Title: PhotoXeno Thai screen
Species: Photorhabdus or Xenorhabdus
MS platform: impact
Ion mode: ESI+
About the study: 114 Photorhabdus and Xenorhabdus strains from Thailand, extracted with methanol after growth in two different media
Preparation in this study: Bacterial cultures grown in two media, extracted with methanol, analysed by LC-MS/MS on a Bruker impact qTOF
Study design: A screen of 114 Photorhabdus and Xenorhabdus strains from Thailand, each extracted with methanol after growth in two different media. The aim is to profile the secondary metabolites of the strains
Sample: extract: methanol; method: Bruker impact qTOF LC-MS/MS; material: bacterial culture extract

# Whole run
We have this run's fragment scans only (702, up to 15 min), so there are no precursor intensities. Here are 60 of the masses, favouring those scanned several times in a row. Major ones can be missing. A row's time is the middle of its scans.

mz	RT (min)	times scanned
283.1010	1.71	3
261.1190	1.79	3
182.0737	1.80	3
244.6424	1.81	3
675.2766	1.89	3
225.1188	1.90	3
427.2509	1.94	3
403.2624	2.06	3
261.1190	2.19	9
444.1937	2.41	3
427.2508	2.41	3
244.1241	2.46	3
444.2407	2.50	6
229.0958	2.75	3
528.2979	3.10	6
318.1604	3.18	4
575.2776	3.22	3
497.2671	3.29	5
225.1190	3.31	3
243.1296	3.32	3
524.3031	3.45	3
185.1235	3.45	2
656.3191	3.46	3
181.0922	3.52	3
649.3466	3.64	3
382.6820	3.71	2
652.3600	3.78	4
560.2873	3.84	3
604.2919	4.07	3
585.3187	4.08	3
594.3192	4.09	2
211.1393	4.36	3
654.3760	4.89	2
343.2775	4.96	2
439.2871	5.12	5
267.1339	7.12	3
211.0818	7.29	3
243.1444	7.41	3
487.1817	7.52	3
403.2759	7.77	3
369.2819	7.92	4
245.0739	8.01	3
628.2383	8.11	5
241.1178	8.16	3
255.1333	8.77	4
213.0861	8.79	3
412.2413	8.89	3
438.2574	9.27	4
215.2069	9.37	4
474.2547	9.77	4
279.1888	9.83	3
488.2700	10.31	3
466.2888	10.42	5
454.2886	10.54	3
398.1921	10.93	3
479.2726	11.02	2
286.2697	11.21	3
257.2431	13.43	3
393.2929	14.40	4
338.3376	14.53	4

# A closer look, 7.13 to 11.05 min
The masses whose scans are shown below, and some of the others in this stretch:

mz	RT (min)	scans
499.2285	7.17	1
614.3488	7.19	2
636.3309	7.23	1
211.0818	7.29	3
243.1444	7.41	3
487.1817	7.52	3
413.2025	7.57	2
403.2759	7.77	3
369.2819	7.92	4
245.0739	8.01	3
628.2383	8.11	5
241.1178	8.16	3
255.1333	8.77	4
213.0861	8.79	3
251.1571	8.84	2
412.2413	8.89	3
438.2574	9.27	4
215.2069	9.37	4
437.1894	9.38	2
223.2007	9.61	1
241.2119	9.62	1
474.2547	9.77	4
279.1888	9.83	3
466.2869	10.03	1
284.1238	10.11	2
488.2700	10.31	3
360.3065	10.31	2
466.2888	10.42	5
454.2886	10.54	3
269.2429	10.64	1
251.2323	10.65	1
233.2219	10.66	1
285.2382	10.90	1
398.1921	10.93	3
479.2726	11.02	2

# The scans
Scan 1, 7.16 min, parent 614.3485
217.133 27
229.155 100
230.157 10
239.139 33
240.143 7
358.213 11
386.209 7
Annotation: Likely formula C32H47N5O7 ([M+H]+, ion C32H48N5O7+). (p = 0.97).
Peaks:
  386.209 C21H28N3O4+
  217.133 C13H17N2O+

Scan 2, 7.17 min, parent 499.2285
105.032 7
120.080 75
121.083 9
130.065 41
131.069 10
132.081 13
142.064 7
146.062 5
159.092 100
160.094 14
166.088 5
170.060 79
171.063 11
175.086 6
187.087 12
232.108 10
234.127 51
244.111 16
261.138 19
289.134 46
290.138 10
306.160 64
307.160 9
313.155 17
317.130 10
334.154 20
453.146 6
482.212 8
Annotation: Likely formula C29H30N4O4 ([M+H]+, ion C29H31N4O4+). (p = 0.99). Class: Polypeptides.
Peaks:
  307.160 C16H23N2O4+ loss of C13H8N2
  306.160 C19H20N3O+ loss of C10H11NO3
  289.134 C19H17N2O+
  261.138 C18H17N2+
  244.111 C18H14N+
  234.127 C17H16N+
  187.087 C11H11N2O+
  175.086 C10H11N2O+
  170.060 C11H8NO+
  159.092 C10H11N2+
  142.064 C10H8N+
  132.081 C9H10N+
  130.065 C9H8N+
  105.032 C7H5O+
Possible structures for C29H30N4O4 [M+H]+ (probability):
  NC(Cc1c[nH]c2ccccc12)C(=O)NC(Cc1ccccc1)C(=O)NC(Cc1ccccc1)C(=O)O (0.50)
  none of these (0.50)

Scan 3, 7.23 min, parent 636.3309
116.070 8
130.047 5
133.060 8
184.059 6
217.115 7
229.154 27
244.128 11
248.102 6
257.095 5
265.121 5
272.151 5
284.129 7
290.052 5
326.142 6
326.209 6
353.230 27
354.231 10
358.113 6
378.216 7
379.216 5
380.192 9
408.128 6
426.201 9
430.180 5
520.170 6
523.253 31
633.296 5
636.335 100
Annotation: Elutes with scan 1, and together they fit one molecule, C32H47N5O7, as [M+H]+ there and [M+Na]+ here. The ion is then C32H47N5NaO7+.
Peaks:
  636.335 C32H47N5NaO7+ (precursor)
  408.128 C18H19N5NaO5+
  130.047 C3H9NNaO3+
  116.070 C5H10NO2+

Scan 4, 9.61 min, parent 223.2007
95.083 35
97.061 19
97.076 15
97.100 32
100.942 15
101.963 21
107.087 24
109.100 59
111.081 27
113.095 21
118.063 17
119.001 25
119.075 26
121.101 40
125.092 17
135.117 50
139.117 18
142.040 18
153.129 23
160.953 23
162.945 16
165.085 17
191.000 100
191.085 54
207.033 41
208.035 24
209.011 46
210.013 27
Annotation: No confident match or formula.

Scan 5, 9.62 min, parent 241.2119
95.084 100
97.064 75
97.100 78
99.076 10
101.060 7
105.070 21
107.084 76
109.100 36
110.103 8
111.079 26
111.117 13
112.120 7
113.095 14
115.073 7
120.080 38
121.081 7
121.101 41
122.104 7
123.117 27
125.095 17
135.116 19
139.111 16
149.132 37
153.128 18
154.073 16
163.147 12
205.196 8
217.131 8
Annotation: Candidate ion formulas, none certain: C15H29O2+ 0.63. If C15H29O2+: assigned ions: 205.196 C15H25+, 163.147 C12H19+, 153.128 C10H17O+, 139.111 C9H15O+, 125.095 C8H13O+, 123.117 C9H15+, 121.101 C9H13+, 113.095 C7H13O+, 111.117 C8H15+, 111.079 C7H11O+, 109.100 C8H13+, 107.084 C8H11+, 105.070 C8H9+, 101.060 C5H9O2+, 97.100 C7H13+, 97.064 C6H9O+, 95.084 C7H11+.

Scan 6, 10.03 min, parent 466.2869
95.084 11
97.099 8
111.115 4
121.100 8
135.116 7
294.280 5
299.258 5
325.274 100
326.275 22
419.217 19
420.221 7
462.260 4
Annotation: The ion is C22H45NO7P+. (p = 1.00). Class: Glycerophospholipids.
Peaks:
  325.274 C20H37O3+ loss of C2H8NO4P
  299.258 C18H35O3+ loss of C4H10NO4P
  294.280 C19H36NO+ loss of C3H9O6P
  135.116 C10H15+
  121.100 C9H13+
  111.115 C8H15+
  97.099 C7H13+
  95.084 C7H11+

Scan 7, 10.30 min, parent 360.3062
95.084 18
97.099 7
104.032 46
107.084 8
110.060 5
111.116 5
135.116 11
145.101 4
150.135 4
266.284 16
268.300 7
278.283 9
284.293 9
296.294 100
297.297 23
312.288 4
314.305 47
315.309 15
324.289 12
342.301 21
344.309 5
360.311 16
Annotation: Likely formula C20H41NO4 ([M+H]+, ion C20H42NO4+). (p = 0.84).
Peaks:
  360.311 C20H42NO4+ (precursor)
  342.301 C20H40NO3+ loss of H2O
  324.289 C20H38NO2+ loss of 2 H2O
  314.305 C19H40NO2+ loss of CH2O2
  312.288 C19H38NO2+ loss of CH4O2
  296.294 C19H38NO+ loss of CH2O2 + H2O
  284.293 C18H38NO+ loss of C2H4O3
  278.283 C19H36N+
  268.300 C18H38N+ loss of C2H4O4
  266.284 C18H36N+ loss of C2H6O4
  145.101 C11H13+
  135.116 C10H15+
  111.116 C8H15+
  110.060 C6H8NO+
  107.084 C8H11+
  104.032 C3H6NO3+
  95.084 C7H11+

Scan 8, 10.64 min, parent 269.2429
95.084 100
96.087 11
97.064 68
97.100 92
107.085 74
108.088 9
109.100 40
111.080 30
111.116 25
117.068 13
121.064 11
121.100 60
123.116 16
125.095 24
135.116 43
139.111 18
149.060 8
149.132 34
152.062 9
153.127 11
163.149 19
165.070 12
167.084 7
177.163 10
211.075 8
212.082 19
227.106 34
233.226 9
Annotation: The ion is C17H33O2+. (p = 1.00).
Peaks:
  233.226 C17H29+ loss of 2 H2O
  153.127 C10H17O+ loss of C7H16O
  139.111 C9H15O+ loss of C8H18O
  135.116 C10H15+
  125.095 C8H13O+ loss of C9H20O
  123.116 C9H15+ loss of C8H18O2
  121.100 C9H13+
  111.116 C8H15+ loss of C9H18O2
  111.080 C7H11O+ loss of C10H22O
  109.100 C8H13+ loss of C9H20O2
  107.085 C8H11+
  97.100 C7H13+ loss of C10H20O2
  97.064 C6H9O+ loss of C11H24O
  95.084 C7H11+ loss of C10H22O2

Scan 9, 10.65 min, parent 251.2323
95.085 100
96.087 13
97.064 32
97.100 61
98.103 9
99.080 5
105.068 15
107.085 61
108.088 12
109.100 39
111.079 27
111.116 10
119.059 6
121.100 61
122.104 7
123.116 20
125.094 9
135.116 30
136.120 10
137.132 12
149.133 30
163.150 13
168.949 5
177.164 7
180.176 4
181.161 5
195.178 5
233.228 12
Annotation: The ion is C17H31O+. (p = 0.92).
Peaks:
  177.164 C13H21+ loss of C4H10O
  149.133 C11H17+ loss of C6H14O
  137.132 C10H17+ loss of C7H14O
  135.116 C10H15+ loss of C7H16O
  125.094 C8H13O+ loss of C9H18
  123.116 C9H15+ loss of C8H16O
  121.100 C9H13+ loss of C8H18O
  111.116 C8H15+ loss of C9H16O
  111.079 C7H11O+ loss of C10H20
  109.100 C8H13+ loss of C9H18O
  107.085 C8H11+ loss of C9H20O
  105.068 C8H9+
  99.080 C6H11O+ loss of C11H20
  97.100 C7H13+ loss of C10H18O
  97.064 C6H9O+ loss of C11H22
  95.085 C7H11+ loss of C10H20O

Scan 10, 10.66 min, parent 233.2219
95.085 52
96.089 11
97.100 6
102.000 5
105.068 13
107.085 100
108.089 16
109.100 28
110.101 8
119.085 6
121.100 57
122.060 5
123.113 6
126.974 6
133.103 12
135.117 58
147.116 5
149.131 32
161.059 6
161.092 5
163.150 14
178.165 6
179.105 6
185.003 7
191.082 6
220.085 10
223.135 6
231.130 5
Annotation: By mass alone: 97.100 C7H13+.

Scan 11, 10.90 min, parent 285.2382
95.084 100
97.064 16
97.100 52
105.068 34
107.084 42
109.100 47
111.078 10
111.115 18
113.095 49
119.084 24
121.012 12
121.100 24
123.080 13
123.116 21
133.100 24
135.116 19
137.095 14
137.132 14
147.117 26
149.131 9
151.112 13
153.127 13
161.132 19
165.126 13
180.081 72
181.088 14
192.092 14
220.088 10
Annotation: By mass alone: 111.115 C8H15+, 97.100 C7H13+.

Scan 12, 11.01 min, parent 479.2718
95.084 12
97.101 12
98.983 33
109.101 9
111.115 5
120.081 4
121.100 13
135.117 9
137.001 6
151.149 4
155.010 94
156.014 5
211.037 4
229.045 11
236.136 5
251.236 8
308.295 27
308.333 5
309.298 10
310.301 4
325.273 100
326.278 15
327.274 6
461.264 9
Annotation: The ion is C23H44O8P+. (p = 0.91).
Peaks:
  461.264 C23H42O7P+ loss of H2O
  325.273 C20H37O3+ loss of C3H7O5P
  251.236 C17H31O+
  229.045 C6H14O7P+
  155.010 C3H8O5P+
  151.149 C11H19+
  137.001 C3H6O4P+
  135.117 C10H15+
  121.100 C9H13+
  111.115 C8H15+
  109.101 C8H13+
  98.983 H4O4P+
  97.101 C7H13+
  95.084 C7H11+

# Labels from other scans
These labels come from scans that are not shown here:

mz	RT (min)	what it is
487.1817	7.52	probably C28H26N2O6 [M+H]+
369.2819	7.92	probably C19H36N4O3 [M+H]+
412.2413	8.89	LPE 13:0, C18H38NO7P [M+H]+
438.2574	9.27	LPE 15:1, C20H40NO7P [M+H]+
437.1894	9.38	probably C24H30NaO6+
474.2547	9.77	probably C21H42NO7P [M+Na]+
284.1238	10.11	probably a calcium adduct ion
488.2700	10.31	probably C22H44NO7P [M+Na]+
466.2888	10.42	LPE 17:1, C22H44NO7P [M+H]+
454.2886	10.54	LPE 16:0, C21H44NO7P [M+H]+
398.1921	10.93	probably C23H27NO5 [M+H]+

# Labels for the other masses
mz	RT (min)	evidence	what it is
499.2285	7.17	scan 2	probably C29H30N4O4 [M+H]+
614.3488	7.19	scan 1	probably C32H47N5O7 [M+H]+
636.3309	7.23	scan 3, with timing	probably [M+Na]+ of the molecule that gives 614.3488 (C32H47N5O7)
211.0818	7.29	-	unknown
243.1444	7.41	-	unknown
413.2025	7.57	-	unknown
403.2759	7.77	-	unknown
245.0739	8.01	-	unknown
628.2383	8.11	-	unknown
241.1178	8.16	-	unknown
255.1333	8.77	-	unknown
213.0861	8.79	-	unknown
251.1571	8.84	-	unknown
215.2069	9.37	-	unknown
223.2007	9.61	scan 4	unknown
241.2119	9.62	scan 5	unknown
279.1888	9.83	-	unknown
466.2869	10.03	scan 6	C22H45NO7P+
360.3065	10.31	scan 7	probably C20H41NO4 [M+H]+
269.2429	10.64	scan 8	C17H33O2+
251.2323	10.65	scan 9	C17H31O+
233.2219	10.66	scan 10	unknown
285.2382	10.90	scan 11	unknown
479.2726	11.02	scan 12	C23H44O8P+

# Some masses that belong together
- At 7.19 min, 2 masses probably come from one molecule, C32H47N5O7: 614.3488 [M+H]+ and 636.3309 [M+Na]+.